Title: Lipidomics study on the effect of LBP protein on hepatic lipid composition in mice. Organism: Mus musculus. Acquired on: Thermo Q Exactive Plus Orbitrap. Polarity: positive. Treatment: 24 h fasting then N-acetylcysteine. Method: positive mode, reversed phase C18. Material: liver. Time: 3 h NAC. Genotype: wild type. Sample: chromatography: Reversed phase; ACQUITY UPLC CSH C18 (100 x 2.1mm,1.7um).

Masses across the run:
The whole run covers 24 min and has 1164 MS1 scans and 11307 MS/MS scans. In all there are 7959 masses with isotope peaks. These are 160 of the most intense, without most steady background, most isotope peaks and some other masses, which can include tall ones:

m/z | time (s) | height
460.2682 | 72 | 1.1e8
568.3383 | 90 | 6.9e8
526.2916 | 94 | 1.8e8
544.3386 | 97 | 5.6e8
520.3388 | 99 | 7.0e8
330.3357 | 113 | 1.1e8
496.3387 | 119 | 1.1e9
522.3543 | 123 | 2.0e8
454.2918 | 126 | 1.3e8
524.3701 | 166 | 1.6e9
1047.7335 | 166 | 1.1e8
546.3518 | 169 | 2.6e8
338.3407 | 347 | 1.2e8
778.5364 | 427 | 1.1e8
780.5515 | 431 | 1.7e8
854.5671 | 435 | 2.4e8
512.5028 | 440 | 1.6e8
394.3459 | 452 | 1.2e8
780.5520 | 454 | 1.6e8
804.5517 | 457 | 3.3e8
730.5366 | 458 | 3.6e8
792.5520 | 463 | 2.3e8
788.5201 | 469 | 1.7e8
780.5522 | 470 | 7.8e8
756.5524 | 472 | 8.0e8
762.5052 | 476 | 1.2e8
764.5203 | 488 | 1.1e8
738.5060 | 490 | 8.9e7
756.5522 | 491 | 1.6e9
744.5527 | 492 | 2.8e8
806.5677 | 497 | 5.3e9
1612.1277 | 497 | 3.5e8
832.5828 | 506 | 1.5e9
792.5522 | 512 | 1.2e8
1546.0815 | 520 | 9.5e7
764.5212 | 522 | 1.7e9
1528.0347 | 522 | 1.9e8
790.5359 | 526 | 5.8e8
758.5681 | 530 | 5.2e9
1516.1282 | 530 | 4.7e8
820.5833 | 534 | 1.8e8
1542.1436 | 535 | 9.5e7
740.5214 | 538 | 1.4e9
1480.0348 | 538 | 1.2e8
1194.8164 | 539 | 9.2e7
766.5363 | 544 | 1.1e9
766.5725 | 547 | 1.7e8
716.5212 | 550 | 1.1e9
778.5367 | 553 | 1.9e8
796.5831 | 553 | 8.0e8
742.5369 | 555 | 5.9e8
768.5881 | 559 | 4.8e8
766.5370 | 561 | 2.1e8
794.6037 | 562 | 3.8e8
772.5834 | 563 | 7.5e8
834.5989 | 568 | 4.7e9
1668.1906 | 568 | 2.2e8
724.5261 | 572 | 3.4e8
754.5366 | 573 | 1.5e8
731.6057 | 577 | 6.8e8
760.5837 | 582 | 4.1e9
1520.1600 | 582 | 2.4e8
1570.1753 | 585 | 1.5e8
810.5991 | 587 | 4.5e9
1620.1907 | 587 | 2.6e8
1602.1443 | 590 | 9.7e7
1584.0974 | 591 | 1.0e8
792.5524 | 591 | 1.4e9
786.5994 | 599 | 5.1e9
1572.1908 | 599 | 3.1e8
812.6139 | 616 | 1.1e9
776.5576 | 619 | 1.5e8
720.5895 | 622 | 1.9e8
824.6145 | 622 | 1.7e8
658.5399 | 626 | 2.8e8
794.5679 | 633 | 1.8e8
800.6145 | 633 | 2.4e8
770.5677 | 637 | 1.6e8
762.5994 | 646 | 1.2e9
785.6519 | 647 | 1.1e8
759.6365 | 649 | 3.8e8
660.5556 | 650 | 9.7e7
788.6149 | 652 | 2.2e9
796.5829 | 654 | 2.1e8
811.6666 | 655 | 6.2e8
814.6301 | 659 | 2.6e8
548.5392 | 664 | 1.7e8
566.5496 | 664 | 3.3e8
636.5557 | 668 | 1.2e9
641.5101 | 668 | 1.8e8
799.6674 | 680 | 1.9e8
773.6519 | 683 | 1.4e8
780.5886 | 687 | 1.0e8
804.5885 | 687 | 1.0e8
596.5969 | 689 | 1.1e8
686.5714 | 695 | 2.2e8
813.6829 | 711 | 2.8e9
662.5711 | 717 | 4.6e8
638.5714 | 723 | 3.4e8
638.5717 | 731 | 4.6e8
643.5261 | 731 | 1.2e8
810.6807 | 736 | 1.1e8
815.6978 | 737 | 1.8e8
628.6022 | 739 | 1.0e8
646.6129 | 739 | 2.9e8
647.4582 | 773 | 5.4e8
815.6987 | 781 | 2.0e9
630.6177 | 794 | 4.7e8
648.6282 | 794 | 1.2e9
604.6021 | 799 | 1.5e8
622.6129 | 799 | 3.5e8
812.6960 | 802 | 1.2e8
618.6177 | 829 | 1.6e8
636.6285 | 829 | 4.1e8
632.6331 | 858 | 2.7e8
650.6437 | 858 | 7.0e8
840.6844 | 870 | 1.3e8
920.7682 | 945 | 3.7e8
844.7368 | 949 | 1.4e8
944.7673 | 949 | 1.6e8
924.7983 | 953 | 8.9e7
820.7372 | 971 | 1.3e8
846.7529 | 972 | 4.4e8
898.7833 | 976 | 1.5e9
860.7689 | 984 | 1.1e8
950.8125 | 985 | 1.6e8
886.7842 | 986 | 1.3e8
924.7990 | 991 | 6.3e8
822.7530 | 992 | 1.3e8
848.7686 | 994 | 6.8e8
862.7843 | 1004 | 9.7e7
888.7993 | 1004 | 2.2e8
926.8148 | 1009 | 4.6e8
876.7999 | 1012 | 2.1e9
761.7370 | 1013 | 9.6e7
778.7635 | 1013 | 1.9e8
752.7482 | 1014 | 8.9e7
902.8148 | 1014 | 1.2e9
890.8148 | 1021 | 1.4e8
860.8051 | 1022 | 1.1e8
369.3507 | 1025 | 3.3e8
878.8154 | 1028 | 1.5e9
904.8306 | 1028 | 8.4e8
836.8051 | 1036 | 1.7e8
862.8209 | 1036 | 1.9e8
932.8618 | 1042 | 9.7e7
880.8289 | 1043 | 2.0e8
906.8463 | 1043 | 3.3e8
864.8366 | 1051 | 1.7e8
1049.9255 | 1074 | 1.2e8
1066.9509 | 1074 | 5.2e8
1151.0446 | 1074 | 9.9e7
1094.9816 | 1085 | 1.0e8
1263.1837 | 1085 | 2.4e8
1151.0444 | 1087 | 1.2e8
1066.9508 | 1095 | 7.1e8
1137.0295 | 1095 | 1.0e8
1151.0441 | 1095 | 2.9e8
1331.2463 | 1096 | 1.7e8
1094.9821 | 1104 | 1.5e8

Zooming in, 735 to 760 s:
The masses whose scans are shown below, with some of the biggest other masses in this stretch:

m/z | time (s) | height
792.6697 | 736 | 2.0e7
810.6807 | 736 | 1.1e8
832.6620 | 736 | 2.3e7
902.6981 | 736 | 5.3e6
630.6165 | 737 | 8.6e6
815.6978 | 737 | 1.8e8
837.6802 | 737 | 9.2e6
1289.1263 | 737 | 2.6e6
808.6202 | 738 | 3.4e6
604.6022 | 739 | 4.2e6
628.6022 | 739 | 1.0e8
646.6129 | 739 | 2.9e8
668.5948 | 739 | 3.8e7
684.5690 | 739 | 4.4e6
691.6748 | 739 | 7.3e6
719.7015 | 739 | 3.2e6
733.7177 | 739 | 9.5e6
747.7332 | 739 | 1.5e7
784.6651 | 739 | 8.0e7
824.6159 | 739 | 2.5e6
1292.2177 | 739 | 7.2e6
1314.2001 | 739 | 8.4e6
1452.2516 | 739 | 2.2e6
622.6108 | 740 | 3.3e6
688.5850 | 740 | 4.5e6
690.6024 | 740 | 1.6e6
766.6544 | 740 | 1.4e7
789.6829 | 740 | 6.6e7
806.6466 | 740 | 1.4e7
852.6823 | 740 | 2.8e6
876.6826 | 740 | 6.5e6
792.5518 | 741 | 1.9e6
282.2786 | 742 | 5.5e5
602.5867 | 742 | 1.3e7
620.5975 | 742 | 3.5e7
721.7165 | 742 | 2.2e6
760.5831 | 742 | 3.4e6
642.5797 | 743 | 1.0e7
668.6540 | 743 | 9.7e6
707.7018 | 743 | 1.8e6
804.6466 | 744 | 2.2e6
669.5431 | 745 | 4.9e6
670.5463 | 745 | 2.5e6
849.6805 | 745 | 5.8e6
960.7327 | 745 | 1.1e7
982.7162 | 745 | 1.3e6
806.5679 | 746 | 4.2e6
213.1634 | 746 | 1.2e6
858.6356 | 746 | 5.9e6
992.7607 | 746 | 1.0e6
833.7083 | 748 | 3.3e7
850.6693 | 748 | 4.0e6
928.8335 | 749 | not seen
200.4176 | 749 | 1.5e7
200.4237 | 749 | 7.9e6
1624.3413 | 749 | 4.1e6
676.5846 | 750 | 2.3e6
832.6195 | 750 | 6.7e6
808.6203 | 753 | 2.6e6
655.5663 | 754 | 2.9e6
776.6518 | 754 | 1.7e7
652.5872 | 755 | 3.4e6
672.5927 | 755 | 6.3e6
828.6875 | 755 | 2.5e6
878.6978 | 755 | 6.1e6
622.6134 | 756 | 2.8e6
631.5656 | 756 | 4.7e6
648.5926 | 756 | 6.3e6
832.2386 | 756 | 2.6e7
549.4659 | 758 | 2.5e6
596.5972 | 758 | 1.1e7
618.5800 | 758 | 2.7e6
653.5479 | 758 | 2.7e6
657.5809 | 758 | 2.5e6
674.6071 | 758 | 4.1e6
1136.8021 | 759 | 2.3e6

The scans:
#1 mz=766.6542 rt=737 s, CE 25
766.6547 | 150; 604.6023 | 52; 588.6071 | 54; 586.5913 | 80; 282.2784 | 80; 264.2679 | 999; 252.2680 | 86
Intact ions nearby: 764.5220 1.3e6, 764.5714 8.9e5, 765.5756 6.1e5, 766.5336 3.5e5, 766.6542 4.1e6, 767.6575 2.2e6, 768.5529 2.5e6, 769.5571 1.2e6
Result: C46H88NO7+; most likely C46H89NO8 as [M+H-H2O]+. No structure assigned. Class: Sphingolipids.
Assigned peaks:
- 766.6547 = C46H88NO7+ (precursor)
- 604.6023 = C40H78NO2+
- 588.6071 = C40H78NO+
- 586.5913 = C40H76NO+
- 282.2784 = C18H36NO+
- 264.2679 = C18H34N+
- 252.2680 = C17H34N+

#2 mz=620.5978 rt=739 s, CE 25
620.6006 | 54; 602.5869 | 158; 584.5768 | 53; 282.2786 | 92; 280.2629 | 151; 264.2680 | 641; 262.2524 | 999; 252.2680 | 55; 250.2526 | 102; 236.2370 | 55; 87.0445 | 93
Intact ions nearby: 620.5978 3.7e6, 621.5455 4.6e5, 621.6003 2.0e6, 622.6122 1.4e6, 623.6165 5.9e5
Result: Fragments are those of a ceramide. Mass fits Cer 40:2;O2, C40H77NO3, as [M+H]+.
Assigned peaks:
- 620.6006 = C40H78NO3+ (precursor)
- 602.5869 = C40H76NO2+ loss of H2O
- 584.5768 = C40H74NO+ loss of 2 H2O
- 282.2786 = C18H36NO+
- 280.2629 = C18H34NO+
- 264.2680 = C18H34N+
- 262.2524 = C18H32N+
- 252.2680 = C17H34N+
- 250.2526 = C17H32N+
- 236.2370 = C16H30N+
- 87.0445 = C4H7O2+

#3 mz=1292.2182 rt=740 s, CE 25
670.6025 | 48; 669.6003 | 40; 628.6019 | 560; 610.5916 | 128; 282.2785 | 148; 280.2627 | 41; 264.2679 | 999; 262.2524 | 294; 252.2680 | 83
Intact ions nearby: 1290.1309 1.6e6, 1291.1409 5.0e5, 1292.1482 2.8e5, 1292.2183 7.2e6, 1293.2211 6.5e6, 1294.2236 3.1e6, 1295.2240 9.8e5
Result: Composition C84H159N2O6+; not identified further. This ion alone may not settle the call.
Assigned peaks:
- 282.2785 = C18H36NO+
- 280.2627 = C18H34NO+
- 264.2679 = C18H34N+
- 262.2524 = C18H32N+
- 252.2680 = C17H34N+

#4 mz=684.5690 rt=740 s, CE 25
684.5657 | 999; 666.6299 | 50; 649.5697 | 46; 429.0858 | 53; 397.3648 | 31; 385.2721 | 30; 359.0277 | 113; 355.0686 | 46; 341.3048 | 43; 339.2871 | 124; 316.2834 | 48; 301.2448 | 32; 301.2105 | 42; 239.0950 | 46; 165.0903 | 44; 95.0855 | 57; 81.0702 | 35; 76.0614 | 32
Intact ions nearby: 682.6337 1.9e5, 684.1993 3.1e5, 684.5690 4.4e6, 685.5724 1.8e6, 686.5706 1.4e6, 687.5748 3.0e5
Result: Small ions: 95.0855 C7H11+, 81.0702 C6H9+.

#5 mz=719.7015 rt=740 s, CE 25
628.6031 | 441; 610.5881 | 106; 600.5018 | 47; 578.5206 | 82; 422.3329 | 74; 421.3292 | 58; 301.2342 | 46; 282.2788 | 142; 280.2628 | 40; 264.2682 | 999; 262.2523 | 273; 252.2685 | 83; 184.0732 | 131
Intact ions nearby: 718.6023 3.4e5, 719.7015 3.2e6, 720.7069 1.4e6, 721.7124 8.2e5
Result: Candidate ion formulas, none certain: C46H91N2O3+, score 0.56. The first would be C46H90N2O3 as [M+H]+. Assuming C46H91N2O3+: assigned product ions: 282.2788 C18H36NO+, 280.2628 C18H34NO+, 264.2682 C18H34N+, 262.2523 C18H32N+, 252.2685 C17H34N+.

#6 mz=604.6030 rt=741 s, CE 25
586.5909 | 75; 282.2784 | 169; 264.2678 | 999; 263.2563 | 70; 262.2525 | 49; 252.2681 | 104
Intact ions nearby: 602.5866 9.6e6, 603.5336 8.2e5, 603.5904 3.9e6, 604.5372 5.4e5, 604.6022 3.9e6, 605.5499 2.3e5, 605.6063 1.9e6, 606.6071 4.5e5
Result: Composition C40H78NO2+; not identified further. Class: Sphingolipids.
Assigned peaks:
- 586.5909 = C40H76NO+ loss of H2O
- 282.2784 = C18H36NO+
- 264.2678 = C18H34N+
- 262.2525 = C18H32N+
- 252.2681 = C17H34N+

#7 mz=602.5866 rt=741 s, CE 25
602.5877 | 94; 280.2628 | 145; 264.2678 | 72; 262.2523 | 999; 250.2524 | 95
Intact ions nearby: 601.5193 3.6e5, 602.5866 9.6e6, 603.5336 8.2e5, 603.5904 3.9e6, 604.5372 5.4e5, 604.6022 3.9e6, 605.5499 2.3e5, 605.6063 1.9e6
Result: Elutes with scan 2, and the two masses fit one molecule, C40H77NO3, as [M+H]+ there and [M+H-H2O]+ here. That would make the ion C40H76NO2+.
Assigned peaks:
- 602.5877 = C40H76NO2+ (precursor)
- 280.2628 = C18H34NO+
- 262.2523 = C18H32N+
- 250.2524 = C17H32N+

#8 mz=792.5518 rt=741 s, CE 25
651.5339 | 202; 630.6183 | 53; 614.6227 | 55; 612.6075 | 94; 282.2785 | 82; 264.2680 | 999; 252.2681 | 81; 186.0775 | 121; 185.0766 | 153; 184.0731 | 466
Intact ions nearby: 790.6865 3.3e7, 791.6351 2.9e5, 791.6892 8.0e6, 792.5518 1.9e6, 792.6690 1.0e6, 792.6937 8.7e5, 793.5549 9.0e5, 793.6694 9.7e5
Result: Composition C45H79NO8P+; not identified further. Class: Glycerophospholipids.
Assigned peaks:
- 612.6075 = C42H78NO+
- 282.2785 = C18H36NO+
- 264.2680 = C18H34N+
- 252.2681 = C17H34N+
- 184.0731 = C5H15NO4P+

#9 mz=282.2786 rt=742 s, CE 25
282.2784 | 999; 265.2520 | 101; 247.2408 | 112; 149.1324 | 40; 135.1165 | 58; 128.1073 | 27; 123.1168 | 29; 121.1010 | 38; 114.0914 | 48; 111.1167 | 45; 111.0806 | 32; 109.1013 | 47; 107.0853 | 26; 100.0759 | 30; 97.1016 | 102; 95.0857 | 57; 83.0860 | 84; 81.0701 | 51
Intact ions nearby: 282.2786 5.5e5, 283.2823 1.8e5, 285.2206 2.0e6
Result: Composition C18H36NO+; not identified further. Class: Fatty Acyls.
Assigned peaks:
- 282.2784 = C18H36NO+ (precursor)
- 265.2520 = C18H33O+ loss of NH3
- 149.1324 = C11H17+
- 135.1165 = C10H15+
- 128.1073 = C7H14NO+
- 123.1168 = C9H15+
- 121.1010 = C9H13+
- 114.0914 = C6H12NO+
- 111.1167 = C8H15+
- 111.0806 = C7H11O+
- 109.1013 = C8H13+
- 107.0853 = C8H11+
- 100.0759 = C5H10NO+
- 97.1016 = C7H13+
- 95.0857 = C7H11+
- 83.0860 = C6H11+
- 81.0701 = C6H9+

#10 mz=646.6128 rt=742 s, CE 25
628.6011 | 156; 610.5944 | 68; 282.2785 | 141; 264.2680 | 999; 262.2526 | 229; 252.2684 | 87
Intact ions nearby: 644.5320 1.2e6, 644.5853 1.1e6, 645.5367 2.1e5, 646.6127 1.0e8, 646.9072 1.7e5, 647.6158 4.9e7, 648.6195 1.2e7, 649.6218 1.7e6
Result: ceramide; Cer 18:1;O2/24:2; C42H79NO3; [M+H]+.
Assigned peaks:
- 628.6011 = C42H78NO2+ loss of H2O
- 610.5944 = C42H76NO+ loss of 2 H2O
- 282.2785 = C18H36NO+
- 264.2680 = C18H34N+
- 262.2526 = C18H32N+
- 252.2684 = C17H34N+

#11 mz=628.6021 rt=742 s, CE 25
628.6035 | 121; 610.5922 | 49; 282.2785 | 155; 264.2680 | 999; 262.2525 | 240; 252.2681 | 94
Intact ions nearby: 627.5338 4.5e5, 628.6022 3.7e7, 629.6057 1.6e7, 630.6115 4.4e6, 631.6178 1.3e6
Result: Comes out with scan 10, and together they fit one molecule, C42H79NO3, as [M+H]+ there and [M+H-H2O]+ here. That would make the ion C42H78NO2+.
Assigned peaks:
- 628.6035 = C42H78NO2+ (precursor)
- 610.5922 = C42H76NO+ loss of H2O
- 282.2785 = C18H36NO+
- 264.2680 = C18H34N+
- 262.2525 = C18H32N+
- 252.2681 = C17H34N+

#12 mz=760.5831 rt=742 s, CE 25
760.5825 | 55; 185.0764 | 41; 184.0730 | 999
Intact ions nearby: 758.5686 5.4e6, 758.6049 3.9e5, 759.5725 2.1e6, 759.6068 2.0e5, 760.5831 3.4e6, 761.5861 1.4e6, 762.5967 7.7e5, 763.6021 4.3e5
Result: PC 34:1, C42H82NO8P, [M+H]+; phosphatidylcholine by its class-specific fragments.
Assigned peaks:
- 760.5825 = C42H83NO8P+ (precursor)
- 184.0730 = C5H15NO4P+

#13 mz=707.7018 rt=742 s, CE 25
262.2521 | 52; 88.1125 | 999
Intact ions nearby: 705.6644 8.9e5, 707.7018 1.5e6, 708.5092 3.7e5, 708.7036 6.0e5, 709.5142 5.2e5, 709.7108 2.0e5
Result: Small ions: 88.1125 C5H14N+. Candidate ion formulas, none certain: C45H91N2O3+, score 0.36.

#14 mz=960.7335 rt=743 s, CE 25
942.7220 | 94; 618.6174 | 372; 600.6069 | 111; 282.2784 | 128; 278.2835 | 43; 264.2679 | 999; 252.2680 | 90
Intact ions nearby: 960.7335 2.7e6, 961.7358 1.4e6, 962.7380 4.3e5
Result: C53H102NO13+; most likely C53H101NO13 as [M+H]+. No structure assigned. Class: Sphingolipids.
Assigned peaks:
- 942.7220 = C53H100NO12+ loss of H2O
- 618.6174 = C41H80NO2+
- 600.6069 = C41H78NO+
- 282.2784 = C18H36NO+
- 278.2835 = C19H36N+
- 264.2679 = C18H34N+
- 252.2680 = C17H34N+

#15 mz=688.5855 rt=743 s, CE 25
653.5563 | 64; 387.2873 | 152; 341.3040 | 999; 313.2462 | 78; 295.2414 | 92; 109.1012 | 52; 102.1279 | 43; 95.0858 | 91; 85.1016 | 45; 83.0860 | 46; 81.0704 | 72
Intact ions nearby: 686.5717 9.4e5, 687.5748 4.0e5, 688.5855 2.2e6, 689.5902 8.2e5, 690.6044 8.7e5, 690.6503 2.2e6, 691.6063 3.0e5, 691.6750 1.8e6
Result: [M+NH4]+ of DG 18:0_22:5, C43H74O5 (rule-based lipid annotation).
Assigned peaks:
- 295.2414 = C22H31+
- 109.1012 = C8H13+
- 102.1279 = C6H16N+
- 95.0858 = C7H11+
- 85.1016 = C6H13+
- 83.0860 = C6H11+
- 81.0704 = C6H9+

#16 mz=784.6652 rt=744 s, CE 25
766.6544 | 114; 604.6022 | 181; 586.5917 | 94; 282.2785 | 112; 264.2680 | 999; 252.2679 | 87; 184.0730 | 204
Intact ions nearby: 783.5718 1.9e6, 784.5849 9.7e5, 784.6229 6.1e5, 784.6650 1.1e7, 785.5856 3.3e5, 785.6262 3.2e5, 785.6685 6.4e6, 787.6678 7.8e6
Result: Elutes with scan 1, and the two masses fit one molecule, C46H89NO8, as [M+H-H2O]+ there and [M+H]+ here. Lipid: HexCer 18:1;O2/22:0 (C46H89NO8, [M+H]+).
Assigned peaks:
- 766.6544 = C46H88NO7+ loss of H2O
- 604.6022 = C40H78NO2+
- 586.5917 = C40H76NO+
- 282.2785 = C18H36NO+
- 264.2680 = C18H34N+
- 252.2679 = C17H34N+

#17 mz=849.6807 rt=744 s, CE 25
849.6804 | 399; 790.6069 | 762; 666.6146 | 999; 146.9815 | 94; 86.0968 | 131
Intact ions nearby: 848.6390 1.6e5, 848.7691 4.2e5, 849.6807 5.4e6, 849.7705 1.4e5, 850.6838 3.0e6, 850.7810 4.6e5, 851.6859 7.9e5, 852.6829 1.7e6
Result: [M+Na]+ of SM 43:2;O2, C48H95N2O6P.
Assigned peaks:
- 849.6804 = C48H95N2NaO6P+ (precursor)
- 790.6069 = C45H86NNaO6P+ loss of C3H9N
- 146.9815 = C2H5NaO4P+
- 86.0968 = C5H12N+

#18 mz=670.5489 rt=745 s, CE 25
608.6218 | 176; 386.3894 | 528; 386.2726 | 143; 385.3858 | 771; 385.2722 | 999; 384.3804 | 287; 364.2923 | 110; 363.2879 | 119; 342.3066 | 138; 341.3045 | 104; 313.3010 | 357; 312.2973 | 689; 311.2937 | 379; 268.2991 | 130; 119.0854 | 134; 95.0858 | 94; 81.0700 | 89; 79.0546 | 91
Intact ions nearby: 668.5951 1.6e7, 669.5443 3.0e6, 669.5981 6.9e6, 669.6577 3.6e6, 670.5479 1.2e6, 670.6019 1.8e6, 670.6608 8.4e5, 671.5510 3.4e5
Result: Tentative composition C43H73O5+. The selected precursor is its M+1 isotope peak. The spectrum may be mixed.

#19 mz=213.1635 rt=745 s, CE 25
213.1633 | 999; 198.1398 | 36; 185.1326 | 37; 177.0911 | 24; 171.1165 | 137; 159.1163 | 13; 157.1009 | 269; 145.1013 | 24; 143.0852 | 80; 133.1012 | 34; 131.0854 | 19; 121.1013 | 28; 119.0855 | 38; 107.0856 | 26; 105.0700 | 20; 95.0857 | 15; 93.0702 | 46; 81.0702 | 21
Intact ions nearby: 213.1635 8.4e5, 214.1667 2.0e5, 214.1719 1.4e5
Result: Composition C16H21+; not identified further.
Assigned peaks:
- 213.1633 = C16H21+ (precursor)
- 198.1398 = C15H18+•
- 185.1326 = C14H17+ loss of C2H4
- 171.1165 = C13H15+ loss of C3H6
- 159.1163 = C12H15+ loss of C4H6
- 157.1009 = C12H13+ loss of C4H8
- 145.1013 = C11H13+ loss of C5H8
- 143.0852 = C11H11+ loss of C5H10
- 133.1012 = C10H13+ loss of C6H8
- 131.0854 = C10H11+ loss of C6H10
- 121.1013 = C9H13+ loss of C7H8
- 119.0855 = C9H11+ loss of C7H10
- 107.0856 = C8H11+
- 105.0700 = C8H9+
- 95.0857 = C7H11+
- 93.0702 = C7H9+
- 81.0702 = C6H9+

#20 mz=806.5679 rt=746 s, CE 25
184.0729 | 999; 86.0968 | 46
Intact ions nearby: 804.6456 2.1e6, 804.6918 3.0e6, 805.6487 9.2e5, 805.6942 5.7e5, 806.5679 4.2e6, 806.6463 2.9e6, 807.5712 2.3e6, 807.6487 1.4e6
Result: Level 3: PC 38:6 | C46H80NO8P | [M+H]+. Sum composition; the individual chains are not resolved.
Assigned peaks:
- 184.0729 = C5H15NO4P+
- 86.0968 = C5H12N+

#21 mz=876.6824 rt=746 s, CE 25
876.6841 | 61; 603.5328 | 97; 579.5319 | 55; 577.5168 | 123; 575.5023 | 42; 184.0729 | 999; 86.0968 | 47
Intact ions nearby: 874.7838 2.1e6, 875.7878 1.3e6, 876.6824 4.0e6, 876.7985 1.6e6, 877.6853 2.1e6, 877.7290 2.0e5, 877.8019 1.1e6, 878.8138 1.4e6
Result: [M+H]+ of PC O-44:6, C52H94NO7P (rule-based lipid annotation).
Assigned peaks:
- 876.6841 = C52H95NO7P+ (precursor)
- 575.5023 = C37H67O4+
- 184.0729 = C5H15NO4P+
- 86.0968 = C5H12N+

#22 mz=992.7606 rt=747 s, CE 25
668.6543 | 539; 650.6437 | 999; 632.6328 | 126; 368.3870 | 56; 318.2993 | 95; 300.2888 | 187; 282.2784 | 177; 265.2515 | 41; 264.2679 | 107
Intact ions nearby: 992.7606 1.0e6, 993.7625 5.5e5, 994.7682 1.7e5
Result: C54H106NO14+; most likely C54H105NO14 as [M+H]+. No structure assigned. Class: Sphingolipids.
Assigned peaks:
- 668.6543 = C42H86NO4+
- 650.6437 = C42H84NO3+
- 632.6328 = C42H82NO2+
- 282.2784 = C18H36NO+
- 264.2679 = C18H34N+

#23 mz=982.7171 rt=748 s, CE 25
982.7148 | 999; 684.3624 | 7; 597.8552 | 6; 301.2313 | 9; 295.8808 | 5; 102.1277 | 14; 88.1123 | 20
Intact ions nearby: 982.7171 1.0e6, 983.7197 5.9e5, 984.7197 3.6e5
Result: Appears at about the same time as scan 14, and together they fit one molecule, C53H101NO13, as [M+H]+ there and [M+Na]+ here. [M+Na]+ of Hex2Cer 41:1;O2, C53H101NO13. This ion alone may not settle the call.
Assigned peaks:
- 982.7148 = C53H101NNaO13+ (precursor)
- 102.1277 = C6H16N+
- 88.1123 = C5H14N+

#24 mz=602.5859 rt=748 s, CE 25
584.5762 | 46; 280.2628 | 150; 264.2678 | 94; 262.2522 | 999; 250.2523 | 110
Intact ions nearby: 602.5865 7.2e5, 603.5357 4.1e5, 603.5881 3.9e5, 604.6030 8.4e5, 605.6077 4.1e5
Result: Appears at about the same time as scan 2, and the two masses fit one molecule, C40H77NO3, as [M+H]+ there and [M+H-H2O]+ here. The ion is then C40H76NO2+.
Assigned peaks:
- 584.5762 = C40H74NO+ loss of H2O
- 280.2628 = C18H34NO+
- 262.2522 = C18H32N+
- 250.2523 = C17H32N+

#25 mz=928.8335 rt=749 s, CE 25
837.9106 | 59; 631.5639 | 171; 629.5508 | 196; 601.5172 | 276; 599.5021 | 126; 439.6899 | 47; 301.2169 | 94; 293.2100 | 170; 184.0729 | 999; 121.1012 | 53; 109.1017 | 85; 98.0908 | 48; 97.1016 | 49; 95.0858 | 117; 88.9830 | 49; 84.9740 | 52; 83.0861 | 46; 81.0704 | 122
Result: [M+NH4]+ of TG 56:4, C59H106O6 (rule-based lipid annotation).
Assigned peaks:
- 629.5508 = C41H73O4+
- 599.5021 = C39H67O4+
- 301.2169 = C20H29O2+
- 121.1012 = C9H13+
- 109.1017 = C8H13+
- 97.1016 = C7H13+
- 95.0858 = C7H11+
- 83.0861 = C6H11+
- 81.0704 = C6H9+

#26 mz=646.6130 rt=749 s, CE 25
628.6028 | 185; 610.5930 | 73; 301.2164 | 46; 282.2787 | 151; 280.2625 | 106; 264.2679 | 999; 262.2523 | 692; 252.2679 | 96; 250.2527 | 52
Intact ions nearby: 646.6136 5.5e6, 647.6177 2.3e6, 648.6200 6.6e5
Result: Cer 42:3;O2, C42H79NO3, [M+H]+; ceramide by its class-specific fragments.
Assigned peaks:
- 628.6028 = C42H78NO2+ loss of H2O
- 610.5930 = C42H76NO+ loss of 2 H2O
- 301.2164 = C20H29O2+
- 282.2787 = C18H36NO+
- 264.2679 = C18H34N+
- 262.2523 = C18H32N+
- 252.2679 = C17H34N+
- 250.2527 = C17H32N+

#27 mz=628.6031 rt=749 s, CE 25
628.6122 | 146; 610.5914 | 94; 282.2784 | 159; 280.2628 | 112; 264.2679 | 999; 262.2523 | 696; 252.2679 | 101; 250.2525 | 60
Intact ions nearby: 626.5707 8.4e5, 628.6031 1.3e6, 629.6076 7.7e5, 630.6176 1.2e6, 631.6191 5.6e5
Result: Appears at about the same time as scan 10, and together they fit one molecule, C42H79NO3, as [M+H]+ there and [M+H-H2O]+ here. That would make the ion C42H78NO2+.
Assigned peaks:
- 610.5914 = C42H76NO+ loss of H2O
- 282.2784 = C18H36NO+
- 280.2628 = C18H34NO+
- 264.2679 = C18H34N+
- 262.2523 = C18H32N+
- 252.2679 = C17H34N+
- 250.2525 = C17H32N+

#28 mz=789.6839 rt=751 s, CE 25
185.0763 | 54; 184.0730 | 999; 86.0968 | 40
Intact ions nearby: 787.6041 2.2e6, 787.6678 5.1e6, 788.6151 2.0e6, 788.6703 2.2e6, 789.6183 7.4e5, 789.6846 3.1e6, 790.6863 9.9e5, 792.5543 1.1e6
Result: Fragments are those of a sphingomyelin. Mass fits SM 40:0;O2, C45H93N2O6P, as [M+H]+.
Assigned peaks:
- 184.0730 = C5H15NO4P+
- 86.0968 = C5H12N+

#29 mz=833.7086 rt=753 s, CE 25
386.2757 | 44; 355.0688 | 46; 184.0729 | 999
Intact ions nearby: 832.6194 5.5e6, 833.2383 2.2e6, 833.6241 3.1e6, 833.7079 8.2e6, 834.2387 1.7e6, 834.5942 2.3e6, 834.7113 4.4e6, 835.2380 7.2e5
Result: Probably SM 42:0;O3, C47H97N2O7P, as [M+H]+. A better scan would help confirm this.
Assigned peaks:
- 184.0729 = C5H15NO4P+

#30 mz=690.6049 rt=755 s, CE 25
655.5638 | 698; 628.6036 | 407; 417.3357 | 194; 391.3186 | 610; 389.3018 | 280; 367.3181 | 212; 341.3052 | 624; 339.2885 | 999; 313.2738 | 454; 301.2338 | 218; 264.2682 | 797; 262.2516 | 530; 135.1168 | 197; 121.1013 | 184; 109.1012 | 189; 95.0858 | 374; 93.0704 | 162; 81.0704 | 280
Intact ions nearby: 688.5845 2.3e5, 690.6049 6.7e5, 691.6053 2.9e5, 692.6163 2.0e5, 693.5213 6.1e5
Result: Tentative composition C43H80NO5+. Class: Glycerolipids.
Assigned peaks:
- 628.6036 = C42H78NO2+ loss of CH2O3
- 417.3357 = C27H45O3+
- 341.3052 = C21H41O3+
- 339.2885 = C21H39O3+
- 313.2738 = C19H37O3+
- 264.2682 = C18H34N+
- 135.1168 = C10H15+
- 121.1013 = C9H13+
- 109.1012 = C8H13+
- 95.0858 = C7H11+
- 93.0704 = C7H9+
- 81.0704 = C6H9+

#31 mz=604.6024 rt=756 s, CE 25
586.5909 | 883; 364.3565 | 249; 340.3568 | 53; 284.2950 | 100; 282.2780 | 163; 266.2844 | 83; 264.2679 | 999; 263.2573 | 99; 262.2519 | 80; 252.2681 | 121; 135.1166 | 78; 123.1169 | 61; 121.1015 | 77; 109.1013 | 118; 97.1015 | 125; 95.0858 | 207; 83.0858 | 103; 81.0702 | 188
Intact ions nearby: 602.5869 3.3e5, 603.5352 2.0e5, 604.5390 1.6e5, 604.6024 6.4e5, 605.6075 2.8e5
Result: This mass peaks at the same time as that of scan 16, which has this ion among its fragments, so it may be a piece formed before the scan. Going by this scan only: Composition C40H78NO2+; not identified further.
Assigned peaks:
- 586.5909 = C40H76NO+ loss of H2O
- 364.3565 = C24H46NO+
- 340.3568 = C22H46NO+
- 284.2950 = C18H38NO+
- 266.2844 = C18H36N+
- 264.2679 = C18H34N+
- 252.2681 = C17H34N+
- 135.1166 = C10H15+
- 123.1169 = C9H15+
- 121.1015 = C9H13+
- 109.1013 = C8H13+
- 97.1015 = C7H13+
- 95.0858 = C7H11+
- 83.0858 = C6H11+
- 81.0702 = C6H9+

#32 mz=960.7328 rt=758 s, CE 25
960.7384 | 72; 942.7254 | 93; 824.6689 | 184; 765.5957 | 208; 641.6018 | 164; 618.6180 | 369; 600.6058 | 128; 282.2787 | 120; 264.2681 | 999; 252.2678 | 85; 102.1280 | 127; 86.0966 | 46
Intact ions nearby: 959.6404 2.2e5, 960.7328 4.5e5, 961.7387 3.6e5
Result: Comes out with scan 23, and the two masses fit one molecule, C53H101NO13, as [M+Na]+ there and [M+H]+ here. That would make the ion C53H102NO13+.
Assigned peaks:
- 960.7384 = C53H102NO13+ (precursor)
- 942.7254 = C53H100NO12+ loss of H2O
- 618.6180 = C41H80NO2+
- 282.2787 = C18H36NO+
- 264.2681 = C18H34N+
- 102.1280 = C6H16N+
- 86.0966 = C5H12N+

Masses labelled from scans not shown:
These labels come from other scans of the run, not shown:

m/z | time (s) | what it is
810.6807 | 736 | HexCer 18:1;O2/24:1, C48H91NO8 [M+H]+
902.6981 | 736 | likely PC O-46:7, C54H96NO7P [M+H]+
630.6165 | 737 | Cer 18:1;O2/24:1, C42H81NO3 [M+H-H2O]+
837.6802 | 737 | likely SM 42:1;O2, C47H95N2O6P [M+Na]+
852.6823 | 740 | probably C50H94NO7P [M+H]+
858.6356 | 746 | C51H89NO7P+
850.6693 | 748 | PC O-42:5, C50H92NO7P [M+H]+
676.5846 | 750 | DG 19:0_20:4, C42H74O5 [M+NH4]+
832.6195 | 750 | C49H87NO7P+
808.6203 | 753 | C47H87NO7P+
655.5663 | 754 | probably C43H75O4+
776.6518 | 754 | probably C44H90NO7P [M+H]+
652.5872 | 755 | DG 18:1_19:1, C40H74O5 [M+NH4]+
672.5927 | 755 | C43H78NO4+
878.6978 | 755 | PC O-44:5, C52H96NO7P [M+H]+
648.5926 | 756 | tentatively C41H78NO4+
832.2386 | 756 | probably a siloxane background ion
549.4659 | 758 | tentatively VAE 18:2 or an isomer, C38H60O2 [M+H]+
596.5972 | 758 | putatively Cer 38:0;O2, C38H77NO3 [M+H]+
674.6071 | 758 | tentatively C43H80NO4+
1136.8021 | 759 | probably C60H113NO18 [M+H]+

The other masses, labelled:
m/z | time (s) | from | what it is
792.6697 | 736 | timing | probably [M+H-H2O]+ of the molecule that gives 810.6807 (HexCer 18:1;O2/24:1)
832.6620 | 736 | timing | probably [M+Na]+ of the molecule that gives 810.6807 (HexCer 18:1;O2/24:1)
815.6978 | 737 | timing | probably [M+H]+ of the molecule that gives 837.6802 (likely SM 42:1;O2)
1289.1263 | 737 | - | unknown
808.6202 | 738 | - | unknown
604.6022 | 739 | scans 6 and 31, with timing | C40H78NO2+, probably an in-source fragment of the molecule that gives 784.6651 (HexCer 18:1;O2/22:0)
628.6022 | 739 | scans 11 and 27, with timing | probably [M+H-H2O]+ of the molecule that gives 646.6129 (Cer 18:1;O2/24:2)
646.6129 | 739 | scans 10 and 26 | Cer 18:1;O2/24:2, C42H79NO3 [M+H]+
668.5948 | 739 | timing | probably [M+Na]+ of the molecule that gives 646.6129 (Cer 18:1;O2/24:2)
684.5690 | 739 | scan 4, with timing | probably [M+K]+ of the molecule that gives 646.6129 (Cer 18:1;O2/24:2)
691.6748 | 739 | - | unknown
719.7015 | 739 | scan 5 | unknown
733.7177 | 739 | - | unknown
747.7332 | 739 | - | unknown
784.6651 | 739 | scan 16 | HexCer 18:1;O2/22:0, C46H89NO8 [M+H]+
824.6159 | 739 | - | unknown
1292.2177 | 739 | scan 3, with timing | probably [2M+H]+ of the molecule that gives 646.6129 (Cer 18:1;O2/24:2)
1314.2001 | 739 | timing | probably [2M+Na]+ of the molecule that gives 646.6129 (Cer 18:1;O2/24:2)
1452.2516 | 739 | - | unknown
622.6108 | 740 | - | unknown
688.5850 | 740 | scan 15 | DG 18:0_22:5, C43H74O5 [M+NH4]+
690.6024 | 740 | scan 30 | tentatively C43H80NO5+
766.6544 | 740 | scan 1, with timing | probably [M+H-H2O]+ of the molecule that gives 784.6651 (HexCer 18:1;O2/22:0)
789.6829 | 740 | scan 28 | SM 40:0;O2, C45H93N2O6P [M+H]+
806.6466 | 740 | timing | probably [M+Na]+ of the molecule that gives 784.6651 (HexCer 18:1;O2/22:0)
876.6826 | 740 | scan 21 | PC O-44:6, C52H94NO7P [M+H]+
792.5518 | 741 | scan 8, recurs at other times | C45H79NO8P+ (perhaps background, or a peak's tail)
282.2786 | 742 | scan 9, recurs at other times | C18H36NO+ (perhaps background, or a peak's tail)
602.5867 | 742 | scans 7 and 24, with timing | probably [M+H-H2O]+ of the molecule that gives 620.5975 (Cer 40:2;O2)
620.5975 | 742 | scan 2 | Cer 40:2;O2, C40H77NO3 [M+H]+
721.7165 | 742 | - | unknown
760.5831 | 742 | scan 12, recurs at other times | PC 34:1, C42H82NO8P [M+H]+ (perhaps background, or a peak's tail)
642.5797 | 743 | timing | probably [M+Na]+ of the molecule that gives 620.5975 (Cer 40:2;O2)
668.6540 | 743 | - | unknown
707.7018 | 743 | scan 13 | unknown
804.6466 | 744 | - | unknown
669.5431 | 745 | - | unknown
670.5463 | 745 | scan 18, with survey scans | probably an isotope peak of 669.5431
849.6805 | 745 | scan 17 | SM 43:2;O2, C48H95N2O6P [M+Na]+
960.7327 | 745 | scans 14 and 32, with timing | probably [M+H]+ of the molecule that gives 982.7162 (likely Hex2Cer 41:1;O2)
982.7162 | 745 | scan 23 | likely Hex2Cer 41:1;O2, C53H101NO13 [M+Na]+
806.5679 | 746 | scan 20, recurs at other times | PC 38:6, C46H80NO8P [M+H]+ (perhaps background, or a peak's tail)
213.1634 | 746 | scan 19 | C16H21+
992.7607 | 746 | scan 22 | probably C54H105NO14 [M+H]+
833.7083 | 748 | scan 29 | likely SM 42:0;O3, C47H97N2O7P [M+H]+
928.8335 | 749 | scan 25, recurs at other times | TG 56:4, C59H106O6 [M+NH4]+ (not in the survey scan, so doubtful) (perhaps background, or a peak's tail)
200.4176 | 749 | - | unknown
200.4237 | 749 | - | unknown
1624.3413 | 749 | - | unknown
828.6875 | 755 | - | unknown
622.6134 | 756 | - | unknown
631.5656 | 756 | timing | probably [M+H]+ of the molecule that gives 648.5926 (tentatively C41H74O4)
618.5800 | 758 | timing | probably [M+Na]+ of the molecule that gives 596.5972 (putatively Cer 38:0;O2)
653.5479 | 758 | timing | probably [M+Na]+ of the molecule that gives 648.5926 (tentatively C41H74O4)
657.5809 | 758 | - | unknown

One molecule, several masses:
- At 736 s, 3 masses probably come from one molecule, HexCer 18:1;O2/24:1 (C48H91NO8): 810.6807 [M+H]+, 832.6620 [M+Na]+ and 792.6697 [M+H-H2O]+.
- At 737 s, 2 masses probably come from one molecule, likely SM 42:1;O2 (C47H95N2O6P): 837.6802 [M+Na]+ and 815.6978 [M+H]+.
- At 739 s, 6 masses probably come from one molecule, Cer 18:1;O2/24:2 (C42H79NO3): 646.6129 [M+H]+, 668.5948 [M+Na]+, 684.5690 [M+K]+, 628.6022 [M+H-H2O]+, 1292.2177 [2M+H]+ and 1314.2001 [2M+Na]+.
- At 739 s, 4 masses probably come from one molecule, HexCer 18:1;O2/22:0 (C46H89NO8): 784.6651 [M+H]+, 806.6466 [M+Na]+, 766.6544 [M+H-H2O]+ and 604.6022 fragment.
- At 742 s, 3 masses probably come from one molecule, Cer 40:2;O2 (C40H77NO3): 620.5975 [M+H]+, 642.5797 [M+Na]+ and 602.5867 [M+H-H2O]+.
- At 745 s, 2 masses probably come from one molecule, likely Hex2Cer 41:1;O2 (C53H101NO13): 982.7162 [M+Na]+ and 960.7327 [M+H]+.
- At 756 s, 3 masses probably come from one molecule, C41H74O4: 648.5926 [M+NH4]+, 631.5656 [M+H]+ and 653.5479 [M+Na]+.
- At 758 s, 2 masses probably come from one molecule, putatively Cer 38:0;O2 (C38H77NO3): 596.5972 [M+H]+ and 618.5800 [M+Na]+.